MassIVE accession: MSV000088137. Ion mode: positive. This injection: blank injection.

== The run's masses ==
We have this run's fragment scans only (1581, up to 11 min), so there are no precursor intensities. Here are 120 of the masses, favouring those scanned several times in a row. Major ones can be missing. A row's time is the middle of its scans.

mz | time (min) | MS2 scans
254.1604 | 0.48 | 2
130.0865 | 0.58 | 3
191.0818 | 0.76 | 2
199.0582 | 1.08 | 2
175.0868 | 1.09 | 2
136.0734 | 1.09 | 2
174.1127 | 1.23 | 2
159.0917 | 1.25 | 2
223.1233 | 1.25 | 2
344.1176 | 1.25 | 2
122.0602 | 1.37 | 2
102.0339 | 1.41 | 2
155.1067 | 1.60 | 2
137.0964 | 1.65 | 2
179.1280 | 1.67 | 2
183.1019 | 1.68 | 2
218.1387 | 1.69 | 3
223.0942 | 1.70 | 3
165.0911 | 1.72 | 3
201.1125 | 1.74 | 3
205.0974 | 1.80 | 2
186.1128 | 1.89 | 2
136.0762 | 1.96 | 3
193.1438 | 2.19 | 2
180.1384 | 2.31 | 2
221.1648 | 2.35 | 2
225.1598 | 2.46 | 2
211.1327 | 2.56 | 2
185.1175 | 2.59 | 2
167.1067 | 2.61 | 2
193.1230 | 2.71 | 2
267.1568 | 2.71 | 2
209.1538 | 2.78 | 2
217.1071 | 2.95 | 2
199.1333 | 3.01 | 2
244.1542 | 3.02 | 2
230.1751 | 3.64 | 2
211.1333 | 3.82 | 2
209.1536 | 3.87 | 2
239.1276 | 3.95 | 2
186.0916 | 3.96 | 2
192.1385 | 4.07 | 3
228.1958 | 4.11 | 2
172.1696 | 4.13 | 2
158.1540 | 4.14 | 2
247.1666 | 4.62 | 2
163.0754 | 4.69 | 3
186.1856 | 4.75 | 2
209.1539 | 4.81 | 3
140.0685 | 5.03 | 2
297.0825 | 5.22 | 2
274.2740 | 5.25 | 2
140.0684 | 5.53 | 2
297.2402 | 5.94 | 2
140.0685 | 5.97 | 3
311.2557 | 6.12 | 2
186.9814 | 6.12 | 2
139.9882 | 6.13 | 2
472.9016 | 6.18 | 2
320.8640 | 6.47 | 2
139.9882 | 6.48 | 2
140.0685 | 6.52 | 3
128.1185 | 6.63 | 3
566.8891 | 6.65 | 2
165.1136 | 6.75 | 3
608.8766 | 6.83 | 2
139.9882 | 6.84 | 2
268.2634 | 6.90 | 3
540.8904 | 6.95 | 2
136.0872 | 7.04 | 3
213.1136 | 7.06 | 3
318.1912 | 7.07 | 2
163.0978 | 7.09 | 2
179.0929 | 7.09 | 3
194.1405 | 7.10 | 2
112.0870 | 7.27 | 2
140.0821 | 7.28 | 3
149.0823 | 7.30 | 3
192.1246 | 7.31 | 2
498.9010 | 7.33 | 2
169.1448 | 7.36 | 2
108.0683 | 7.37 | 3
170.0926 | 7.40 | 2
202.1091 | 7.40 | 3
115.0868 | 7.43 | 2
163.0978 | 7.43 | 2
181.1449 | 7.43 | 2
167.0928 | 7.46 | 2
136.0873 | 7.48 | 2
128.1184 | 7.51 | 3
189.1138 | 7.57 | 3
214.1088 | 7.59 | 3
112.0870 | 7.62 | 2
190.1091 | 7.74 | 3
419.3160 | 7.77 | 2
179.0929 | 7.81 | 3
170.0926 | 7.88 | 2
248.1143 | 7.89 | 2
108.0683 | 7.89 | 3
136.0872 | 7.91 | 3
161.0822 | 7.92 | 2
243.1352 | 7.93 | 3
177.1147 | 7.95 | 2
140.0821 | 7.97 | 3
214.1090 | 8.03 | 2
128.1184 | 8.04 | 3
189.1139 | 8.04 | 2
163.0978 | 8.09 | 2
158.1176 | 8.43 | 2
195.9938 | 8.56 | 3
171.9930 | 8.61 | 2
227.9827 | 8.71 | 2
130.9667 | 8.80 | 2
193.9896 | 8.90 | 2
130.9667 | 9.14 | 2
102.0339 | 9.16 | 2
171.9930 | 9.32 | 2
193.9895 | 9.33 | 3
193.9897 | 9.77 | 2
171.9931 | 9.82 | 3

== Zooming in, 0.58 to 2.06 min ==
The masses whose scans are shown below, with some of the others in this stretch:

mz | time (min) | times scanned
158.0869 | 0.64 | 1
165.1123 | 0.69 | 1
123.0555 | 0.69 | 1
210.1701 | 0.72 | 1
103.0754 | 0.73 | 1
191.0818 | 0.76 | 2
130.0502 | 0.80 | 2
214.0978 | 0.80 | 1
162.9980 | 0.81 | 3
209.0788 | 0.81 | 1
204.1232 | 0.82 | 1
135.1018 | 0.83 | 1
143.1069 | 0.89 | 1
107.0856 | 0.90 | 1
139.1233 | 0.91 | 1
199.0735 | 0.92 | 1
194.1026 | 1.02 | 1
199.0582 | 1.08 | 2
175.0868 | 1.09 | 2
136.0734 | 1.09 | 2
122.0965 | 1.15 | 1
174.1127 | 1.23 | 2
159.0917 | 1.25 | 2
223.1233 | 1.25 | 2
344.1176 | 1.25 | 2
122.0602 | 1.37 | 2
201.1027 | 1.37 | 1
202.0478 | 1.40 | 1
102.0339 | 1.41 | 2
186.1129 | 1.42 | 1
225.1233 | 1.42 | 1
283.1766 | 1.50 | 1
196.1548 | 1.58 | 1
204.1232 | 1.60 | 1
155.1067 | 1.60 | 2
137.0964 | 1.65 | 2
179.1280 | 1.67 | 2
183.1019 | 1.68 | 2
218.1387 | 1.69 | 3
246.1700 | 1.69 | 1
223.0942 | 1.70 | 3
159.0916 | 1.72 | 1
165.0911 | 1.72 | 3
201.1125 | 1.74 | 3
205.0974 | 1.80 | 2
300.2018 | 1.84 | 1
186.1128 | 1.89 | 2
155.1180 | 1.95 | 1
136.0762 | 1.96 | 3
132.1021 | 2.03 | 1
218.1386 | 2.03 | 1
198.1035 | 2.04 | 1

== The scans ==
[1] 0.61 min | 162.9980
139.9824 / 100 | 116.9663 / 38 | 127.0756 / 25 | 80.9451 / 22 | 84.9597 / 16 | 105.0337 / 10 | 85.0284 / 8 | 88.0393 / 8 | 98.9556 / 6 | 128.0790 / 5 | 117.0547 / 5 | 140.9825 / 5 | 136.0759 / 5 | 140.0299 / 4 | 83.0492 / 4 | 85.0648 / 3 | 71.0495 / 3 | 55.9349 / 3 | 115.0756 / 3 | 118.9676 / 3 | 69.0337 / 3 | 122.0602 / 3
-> Likely inorganic or metal-containing ion. A better scan would help confirm this.

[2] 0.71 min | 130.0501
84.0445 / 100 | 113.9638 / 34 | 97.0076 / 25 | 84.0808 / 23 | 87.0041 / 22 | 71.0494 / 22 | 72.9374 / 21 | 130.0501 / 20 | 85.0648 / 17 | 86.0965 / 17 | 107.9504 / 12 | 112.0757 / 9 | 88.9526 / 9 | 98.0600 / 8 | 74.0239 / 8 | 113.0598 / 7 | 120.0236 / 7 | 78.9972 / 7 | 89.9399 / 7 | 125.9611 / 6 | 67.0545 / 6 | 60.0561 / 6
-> Likely formula C5H7NO3 ([M+H]+, ion C5H8NO3+).

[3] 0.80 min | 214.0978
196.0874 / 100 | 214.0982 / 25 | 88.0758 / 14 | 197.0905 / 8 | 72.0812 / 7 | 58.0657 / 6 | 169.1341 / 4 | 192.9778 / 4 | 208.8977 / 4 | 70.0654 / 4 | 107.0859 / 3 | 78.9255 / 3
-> Ion formula C12H12N3O+; adduct and structure open.
Peak assignments: 214.0982 C12H12N3O+ precursor; 196.0874 C12H10N3+

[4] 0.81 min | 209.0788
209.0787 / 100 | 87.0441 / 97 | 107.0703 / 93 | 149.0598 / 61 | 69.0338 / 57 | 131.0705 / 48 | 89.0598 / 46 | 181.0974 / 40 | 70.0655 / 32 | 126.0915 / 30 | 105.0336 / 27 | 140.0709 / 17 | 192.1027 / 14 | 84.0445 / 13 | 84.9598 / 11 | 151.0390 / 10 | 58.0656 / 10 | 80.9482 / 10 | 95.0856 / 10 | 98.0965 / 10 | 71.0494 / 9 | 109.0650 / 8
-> Low-mass fragments fit 140.0709 C7H10NO2+, 131.0705 C6H11O3+, 109.0650 C7H9O+, 107.0703 C4H11O3+, 95.0856 C7H11+, 89.0598 C4H9O2+, 87.0441 C4H7O2+, 84.0445 C4H6NO+, 71.0494 C4H7O+, 70.0655 C4H8N+, 69.0338 C4H5O+, 58.0656 C3H8N+. Commonly read as 89.0598 (polyethylene glycol unit), 70.0655 (proline immonium), though other structures fit.

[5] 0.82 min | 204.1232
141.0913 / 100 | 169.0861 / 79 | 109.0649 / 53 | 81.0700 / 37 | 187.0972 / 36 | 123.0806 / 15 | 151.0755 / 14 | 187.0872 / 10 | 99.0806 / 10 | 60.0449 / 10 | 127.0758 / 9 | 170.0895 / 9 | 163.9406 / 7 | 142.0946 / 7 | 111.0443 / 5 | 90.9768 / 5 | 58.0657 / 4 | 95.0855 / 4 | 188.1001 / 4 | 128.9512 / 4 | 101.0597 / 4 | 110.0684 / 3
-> Ion formula C9H18NO4+; adduct and structure open.
Peak assignments: 187.0972 C9H15O4+; 169.0861 C9H13O3+; 151.0755 C9H11O2+; 141.0913 C8H13O2+; 127.0758 C7H11O2+; 123.0806 C8H11O+; 111.0443 C6H7O2+; 109.0649 C7H9O+; 99.0806 C6H11O+; 81.0700 C6H9+

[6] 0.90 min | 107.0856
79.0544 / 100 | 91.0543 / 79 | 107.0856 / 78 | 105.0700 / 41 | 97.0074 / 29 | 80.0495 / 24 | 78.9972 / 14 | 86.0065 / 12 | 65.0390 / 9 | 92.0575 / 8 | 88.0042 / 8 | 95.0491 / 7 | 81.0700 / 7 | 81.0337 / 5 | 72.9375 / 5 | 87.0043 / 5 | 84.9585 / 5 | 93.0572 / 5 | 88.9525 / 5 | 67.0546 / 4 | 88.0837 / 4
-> Ion formula C8H11+; adduct and structure open.
Peak assignments: 107.0856 C8H11+ precursor; 91.0543 C7H7+; 81.0700 C6H9+; 79.0544 C6H7+; 67.0546 C5H7+; 65.0390 C5H5+

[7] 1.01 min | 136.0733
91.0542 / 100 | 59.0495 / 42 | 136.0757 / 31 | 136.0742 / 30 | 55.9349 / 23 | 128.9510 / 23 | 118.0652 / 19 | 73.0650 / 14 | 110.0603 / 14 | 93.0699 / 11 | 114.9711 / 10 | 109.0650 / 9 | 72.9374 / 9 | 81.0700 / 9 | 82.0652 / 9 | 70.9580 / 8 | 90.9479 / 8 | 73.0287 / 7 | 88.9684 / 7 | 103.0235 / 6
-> Ion formula C8H10NO+; adduct and structure open.
Peak assignments: 136.0757 C8H10NO+ precursor; 136.0742 C8H10NO+ precursor; 118.0652 C8H8N+; 110.0603 C6H8NO+; 109.0650 C7H9O+; 93.0699 C7H9+; 91.0542 C7H7+; 82.0652 C5H8N+; 81.0700 C6H9+; 59.0495 C3H7O+

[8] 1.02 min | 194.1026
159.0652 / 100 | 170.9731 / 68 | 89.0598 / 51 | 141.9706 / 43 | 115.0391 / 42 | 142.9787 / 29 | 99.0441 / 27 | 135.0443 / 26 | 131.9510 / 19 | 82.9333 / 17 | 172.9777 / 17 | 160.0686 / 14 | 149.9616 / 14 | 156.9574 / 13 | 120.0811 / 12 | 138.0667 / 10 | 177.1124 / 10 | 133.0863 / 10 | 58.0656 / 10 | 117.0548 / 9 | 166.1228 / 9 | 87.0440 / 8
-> Likely formula C7H12O5 ([M+NH4]+, ion C7H16NO5+). Some main peaks are unassigned, so the spectrum may be mixed.

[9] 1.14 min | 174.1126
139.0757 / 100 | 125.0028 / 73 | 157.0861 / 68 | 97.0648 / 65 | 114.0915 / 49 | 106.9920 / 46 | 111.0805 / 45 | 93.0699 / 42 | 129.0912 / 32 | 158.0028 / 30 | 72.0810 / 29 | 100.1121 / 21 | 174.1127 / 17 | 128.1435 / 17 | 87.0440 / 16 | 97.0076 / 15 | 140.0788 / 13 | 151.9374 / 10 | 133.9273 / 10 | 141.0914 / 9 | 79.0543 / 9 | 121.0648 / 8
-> Ion formula C8H16NO3+; adduct and structure open.
Peak assignments: 174.1127 C8H16NO3+ precursor; 157.0861 C8H13O3+; 139.0757 C8H11O2+; 129.0912 C7H13O2+; 121.0648 C8H9O+; 111.0805 C7H11O+; 97.0648 C6H9O+; 93.0699 C7H9+; 87.0440 C4H7O2+; 79.0543 C6H7+

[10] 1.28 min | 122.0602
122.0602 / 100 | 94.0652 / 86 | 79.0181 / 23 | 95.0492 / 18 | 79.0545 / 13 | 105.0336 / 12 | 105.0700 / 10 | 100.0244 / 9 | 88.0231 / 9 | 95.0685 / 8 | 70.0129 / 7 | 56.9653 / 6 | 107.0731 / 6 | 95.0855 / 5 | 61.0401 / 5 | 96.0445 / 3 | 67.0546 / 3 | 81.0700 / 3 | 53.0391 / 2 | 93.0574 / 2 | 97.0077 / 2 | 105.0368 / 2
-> Ion formula C7H8NO+; adduct and structure open.
Peak assignments: 122.0602 C7H8NO+ precursor; 105.0336 C7H5O+; 95.0492 C6H7O+; 94.0652 C6H8N+; 79.0545 C6H7+; 79.0181 C5H3O+
Structure candidates, most likely first: Benzamide, NC(=O)c1ccccc1 as [M+H]+ 0.15; Gabaculine, NC1C=CC=C(C(=O)O)C1 as [M+H-H2O]+ 0.07; NC=C1C=CC=CC1=O as [M+H]+ 0.03; 6-aminocyclohexa-1,3-diene-1-carboxylic acid, NC1CC=CC=C1C(=O)O as [M+H-H2O]+ 0.03; something else 0.72

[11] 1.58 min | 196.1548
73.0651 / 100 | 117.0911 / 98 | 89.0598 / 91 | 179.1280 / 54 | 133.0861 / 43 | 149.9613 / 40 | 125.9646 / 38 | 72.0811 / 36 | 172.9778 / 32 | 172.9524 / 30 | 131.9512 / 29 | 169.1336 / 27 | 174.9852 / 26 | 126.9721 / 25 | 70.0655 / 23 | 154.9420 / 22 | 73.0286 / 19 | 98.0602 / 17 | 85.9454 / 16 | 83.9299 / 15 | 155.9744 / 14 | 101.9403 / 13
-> Ion formula C8H22NO4+; adduct and structure open. Class: Organooxygen compounds.
Peak assignments: 179.1280 C8H19O4+; 133.0861 C6H13O3+; 117.0911 C6H13O2+; 89.0598 C4H9O2+; 73.0651 C4H9O+; 73.0286 C3H5O2+

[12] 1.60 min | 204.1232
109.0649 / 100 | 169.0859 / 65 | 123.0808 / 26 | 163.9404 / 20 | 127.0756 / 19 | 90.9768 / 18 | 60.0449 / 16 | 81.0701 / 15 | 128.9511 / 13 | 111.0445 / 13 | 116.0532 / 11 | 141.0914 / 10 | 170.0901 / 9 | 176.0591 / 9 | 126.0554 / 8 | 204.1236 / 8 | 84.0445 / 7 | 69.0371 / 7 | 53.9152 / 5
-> Likely formula C9H14O4 ([M+NH4]+, ion C9H18NO4+).
Peak assignments: 204.1236 C9H18NO4+ precursor; 169.0859 C9H13O3+; 141.0914 C8H13O2+; 127.0756 C7H11O2+; 123.0808 C8H11O+; 111.0445 C6H7O2+; 109.0649 C7H9O+; 81.0701 C6H9+
Structure candidates for C9H14O4 [M+NH4]+, most likely first: 1,1-Cyclopentanediacetic acid, O=C(O)CC1(CC(=O)O)CCCC1 0.35; something else 0.65

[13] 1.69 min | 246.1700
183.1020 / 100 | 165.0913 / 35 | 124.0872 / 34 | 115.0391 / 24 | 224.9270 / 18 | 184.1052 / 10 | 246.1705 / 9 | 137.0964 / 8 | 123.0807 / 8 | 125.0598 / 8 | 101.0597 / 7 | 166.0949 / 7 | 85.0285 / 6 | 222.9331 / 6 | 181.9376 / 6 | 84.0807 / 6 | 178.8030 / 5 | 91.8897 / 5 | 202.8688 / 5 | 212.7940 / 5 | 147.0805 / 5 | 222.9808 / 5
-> Likely formula C12H20O4 ([M+NH4]+, ion C12H24NO4+).
Peak assignments: 246.1705 C12H24NO4+ precursor; 183.1020 C10H15O3+; 165.0913 C10H13O2+; 147.0805 C10H11O+; 137.0964 C9H13O+; 125.0598 C7H9O2+; 123.0807 C8H11O+; 115.0391 C5H7O3+; 101.0597 C5H9O2+; 85.0285 C4H5O2+

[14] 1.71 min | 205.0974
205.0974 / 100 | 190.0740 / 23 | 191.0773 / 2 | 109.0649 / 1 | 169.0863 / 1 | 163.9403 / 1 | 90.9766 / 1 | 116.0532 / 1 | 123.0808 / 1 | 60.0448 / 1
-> Likely formula C11H12N2O2 ([M+H]+, ion C11H13N2O2+).
Peak assignments: 205.0974 C11H13N2O2+ precursor; 190.0740 C10H10N2O2+•; 109.0649 C7H9O+

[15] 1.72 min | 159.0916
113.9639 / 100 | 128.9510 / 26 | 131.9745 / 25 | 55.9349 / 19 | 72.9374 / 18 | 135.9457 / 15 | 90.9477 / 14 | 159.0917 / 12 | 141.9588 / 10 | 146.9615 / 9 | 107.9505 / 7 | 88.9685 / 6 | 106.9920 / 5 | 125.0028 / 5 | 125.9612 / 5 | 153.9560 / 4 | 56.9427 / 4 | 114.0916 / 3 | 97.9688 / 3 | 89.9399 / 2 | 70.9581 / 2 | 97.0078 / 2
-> Tentative composition C10H11N2+. Some main peaks are unassigned, so the spectrum may be mixed.

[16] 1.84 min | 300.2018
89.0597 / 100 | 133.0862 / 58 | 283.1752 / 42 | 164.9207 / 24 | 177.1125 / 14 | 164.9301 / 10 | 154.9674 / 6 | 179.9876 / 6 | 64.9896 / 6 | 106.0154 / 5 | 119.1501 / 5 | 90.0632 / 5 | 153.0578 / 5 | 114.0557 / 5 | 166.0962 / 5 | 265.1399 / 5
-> Best structure, with high confidence: Hexaethylene glycol, OCCOCCOCCOCCOCCOCCO (C12H26O7, [M+NH4]+). Class: Organooxygen compounds.
Peak assignments: 283.1752 C12H27O7+; 133.0862 C6H13O3+ (piece *CCOCCOCCO); 89.0597 C4H9O2+ (piece *CCOCCO)
Structure candidates for C12H26O7 [M+NH4]+, most likely first: Hexaethylene glycol, OCCOCCOCCOCCOCCOCCO 0.95; something else 0.05

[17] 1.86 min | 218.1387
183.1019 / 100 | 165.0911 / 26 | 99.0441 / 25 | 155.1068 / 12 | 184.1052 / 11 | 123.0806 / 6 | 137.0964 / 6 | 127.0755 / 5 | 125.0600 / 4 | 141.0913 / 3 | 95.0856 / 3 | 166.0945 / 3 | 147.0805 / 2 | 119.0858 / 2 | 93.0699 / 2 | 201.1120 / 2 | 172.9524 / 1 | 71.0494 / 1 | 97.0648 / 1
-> Likely formula C10H16O4 ([M+NH4]+, ion C10H20NO4+).
Peak assignments: 183.1019 C10H15O3+; 165.0911 C10H13O2+; 155.1068 C9H15O2+; 137.0964 C9H13O+; 127.0755 C7H11O2+; 123.0806 C8H11O+; 99.0441 C5H7O2+
Structure candidates for C10H16O4 [M+NH4]+, most likely first: 6,9-dioxo-decanoic acid, CC(=O)CCC(=O)CCCCC(=O)O 0.18; something else 0.82

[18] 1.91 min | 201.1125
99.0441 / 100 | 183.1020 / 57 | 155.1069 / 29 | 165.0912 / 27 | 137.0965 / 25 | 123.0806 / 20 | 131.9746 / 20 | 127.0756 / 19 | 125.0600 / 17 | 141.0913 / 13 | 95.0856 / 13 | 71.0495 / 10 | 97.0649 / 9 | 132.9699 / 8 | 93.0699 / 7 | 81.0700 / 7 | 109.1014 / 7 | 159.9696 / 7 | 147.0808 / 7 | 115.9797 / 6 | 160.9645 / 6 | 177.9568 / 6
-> Elutes with scan 17, and the two masses fit one molecule, C10H16O4, as [M+NH4]+ there and [M+H]+ here. So this ion is probably C10H17O4+.
Peak assignments: 183.1020 C10H15O3+; 165.0912 C10H13O2+; 155.1069 C9H15O2+; 147.0808 C10H11O+; 141.0913 C8H13O2+; 137.0965 C9H13O+; 127.0756 C7H11O2+; 125.0600 C7H9O2+; 123.0806 C8H11O+; 109.1014 C8H13+; 99.0441 C5H7O2+; 97.0649 C6H9O+; 95.0856 C7H11+; 93.0699 C7H9+; 81.0700 C6H9+; 71.0495 C4H7O+

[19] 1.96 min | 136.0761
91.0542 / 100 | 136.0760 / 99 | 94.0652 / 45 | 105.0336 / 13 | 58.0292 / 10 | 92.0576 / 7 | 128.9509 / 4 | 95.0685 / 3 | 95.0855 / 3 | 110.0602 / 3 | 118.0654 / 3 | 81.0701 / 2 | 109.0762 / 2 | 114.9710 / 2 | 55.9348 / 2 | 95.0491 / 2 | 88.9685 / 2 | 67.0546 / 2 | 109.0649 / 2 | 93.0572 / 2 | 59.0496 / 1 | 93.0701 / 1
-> Ion formula C8H10NO+; adduct and structure open.
Peak assignments: 136.0760 C8H10NO+ precursor; 105.0336 C7H5O+; 94.0652 C6H8N+; 91.0542 C7H7+; 58.0292 C2H4NO+

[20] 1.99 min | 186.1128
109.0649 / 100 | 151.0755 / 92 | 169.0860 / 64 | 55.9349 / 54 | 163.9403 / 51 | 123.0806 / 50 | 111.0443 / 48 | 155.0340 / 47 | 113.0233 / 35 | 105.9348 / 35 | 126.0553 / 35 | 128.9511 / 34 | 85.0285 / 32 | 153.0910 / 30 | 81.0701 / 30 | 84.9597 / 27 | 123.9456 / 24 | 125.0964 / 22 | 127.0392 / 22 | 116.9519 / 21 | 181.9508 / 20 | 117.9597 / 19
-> Ion formula C9H16NO3+; adduct and structure open.
Peak assignments: 169.0860 C9H13O3+; 151.0755 C9H11O2+; 127.0392 C6H7O3+; 125.0964 C8H13O+; 123.0806 C8H11O+; 113.0233 C5H5O3+; 111.0443 C6H7O2+; 109.0649 C7H9O+; 85.0285 C4H5O2+; 81.0701 C6H9+

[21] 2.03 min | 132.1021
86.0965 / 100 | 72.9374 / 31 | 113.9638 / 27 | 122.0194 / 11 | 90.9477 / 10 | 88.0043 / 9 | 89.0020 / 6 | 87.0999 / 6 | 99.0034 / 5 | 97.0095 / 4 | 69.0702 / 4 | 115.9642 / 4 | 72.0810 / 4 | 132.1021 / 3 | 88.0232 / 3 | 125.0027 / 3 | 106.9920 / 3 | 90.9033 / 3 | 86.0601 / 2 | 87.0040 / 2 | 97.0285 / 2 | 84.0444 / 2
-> Likely formula C6H13NO2 ([M+H]+, ion C6H14NO2+). Class: Carboxylic acids and derivatives.
Peak assignments: 132.1021 C6H14NO2+ precursor; 86.0965 C5H12N+
Structure candidates for C6H13NO2 [M+H]+, most likely first: Leucine, CC(C)CC(N)C(=O)O 0.23; Isoleucine, CCC(C)C(N)C(=O)O 0.12; Norleucine, CCCCC(N)C(=O)O 0.05; something else 0.60

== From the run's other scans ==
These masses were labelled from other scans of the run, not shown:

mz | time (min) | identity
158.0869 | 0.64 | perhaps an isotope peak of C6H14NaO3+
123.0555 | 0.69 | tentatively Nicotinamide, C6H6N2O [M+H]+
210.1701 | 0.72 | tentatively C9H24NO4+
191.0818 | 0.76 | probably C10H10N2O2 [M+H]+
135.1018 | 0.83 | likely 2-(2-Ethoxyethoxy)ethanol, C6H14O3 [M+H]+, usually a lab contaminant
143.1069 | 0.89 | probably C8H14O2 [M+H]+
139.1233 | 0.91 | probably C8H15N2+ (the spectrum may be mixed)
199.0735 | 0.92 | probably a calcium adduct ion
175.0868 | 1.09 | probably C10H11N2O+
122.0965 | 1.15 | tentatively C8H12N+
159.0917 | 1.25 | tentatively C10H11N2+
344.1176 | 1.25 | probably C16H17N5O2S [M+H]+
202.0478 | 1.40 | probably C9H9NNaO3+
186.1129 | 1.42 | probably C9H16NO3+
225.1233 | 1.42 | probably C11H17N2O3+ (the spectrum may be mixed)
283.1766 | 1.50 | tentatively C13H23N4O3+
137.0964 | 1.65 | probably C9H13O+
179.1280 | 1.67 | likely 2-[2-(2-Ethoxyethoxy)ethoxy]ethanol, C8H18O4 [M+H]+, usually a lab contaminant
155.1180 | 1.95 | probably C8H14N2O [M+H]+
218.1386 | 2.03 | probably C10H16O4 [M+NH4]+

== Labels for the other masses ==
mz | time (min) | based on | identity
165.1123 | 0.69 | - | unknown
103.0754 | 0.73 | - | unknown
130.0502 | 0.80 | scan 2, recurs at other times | probably C5H7NO3 [M+H]+ (perhaps background, or a peak's tail)
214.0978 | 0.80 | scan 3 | C12H12N3O+
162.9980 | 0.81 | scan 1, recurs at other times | probably an inorganic or metal-containing ion (perhaps background, or a peak's tail)
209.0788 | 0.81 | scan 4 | unknown
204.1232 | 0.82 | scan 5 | C9H18NO4+
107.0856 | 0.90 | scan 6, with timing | probably [M+H-2H2O]+ of the molecule that gives 143.1069 (C8H14O2)
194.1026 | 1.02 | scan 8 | probably C7H12O5 [M+NH4]+ (the spectrum may be mixed)
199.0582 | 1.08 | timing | probably [M+Na]+ of the molecule that gives 194.1026 (C7H12O5)
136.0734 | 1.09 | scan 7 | C8H10NO+
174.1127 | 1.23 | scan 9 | C8H16NO3+
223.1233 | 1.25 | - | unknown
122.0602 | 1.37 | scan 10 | C7H8NO+
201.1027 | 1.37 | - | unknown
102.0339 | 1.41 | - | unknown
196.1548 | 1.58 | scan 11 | C8H22NO4+
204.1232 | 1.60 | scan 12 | probably C9H14O4 [M+NH4]+
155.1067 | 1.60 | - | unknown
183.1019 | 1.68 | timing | probably [M+H-H2O]+ of the molecule that gives 218.1387 (C10H16O4)
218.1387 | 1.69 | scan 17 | probably C10H16O4 [M+NH4]+
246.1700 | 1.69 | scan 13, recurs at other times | probably C12H20O4 [M+NH4]+ (perhaps background, or a peak's tail)
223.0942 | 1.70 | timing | probably [M+Na]+ of the molecule that gives 218.1387 (C10H16O4)
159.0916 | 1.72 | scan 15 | tentatively C10H11N2+ (the spectrum may be mixed)
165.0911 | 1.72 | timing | probably [M+H-2H2O]+ of the molecule that gives 218.1387 (C10H16O4)
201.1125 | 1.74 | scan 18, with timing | probably [M+H]+ of the molecule that gives 218.1387 (C10H16O4)
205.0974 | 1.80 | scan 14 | probably C11H12N2O2 [M+H]+
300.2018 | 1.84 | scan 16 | Hexaethylene glycol, C12H26O7 [M+NH4]+, usually a lab contaminant
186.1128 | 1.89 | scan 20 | C9H16NO3+
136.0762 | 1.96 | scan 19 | C8H10NO+
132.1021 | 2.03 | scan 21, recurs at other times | probably C6H13NO2 [M+H]+ (perhaps background, or a peak's tail)
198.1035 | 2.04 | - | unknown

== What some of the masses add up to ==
- At 0.89 min, 2 masses probably come from one molecule, C8H14O2: 143.1069 [M+H]+ and 107.0856 [M+H-2H2O]+.
- At 1.02 min, 2 masses probably come from one molecule, C7H12O5: 194.1026 [M+NH4]+ and 199.0582 [M+Na]+.
- At 1.69 min, 5 masses probably come from one molecule, C10H16O4: 218.1387 [M+NH4]+, 201.1125 [M+H]+, 223.0942 [M+Na]+, 183.1019 [M+H-H2O]+ and 165.0911 [M+H-2H2O]+.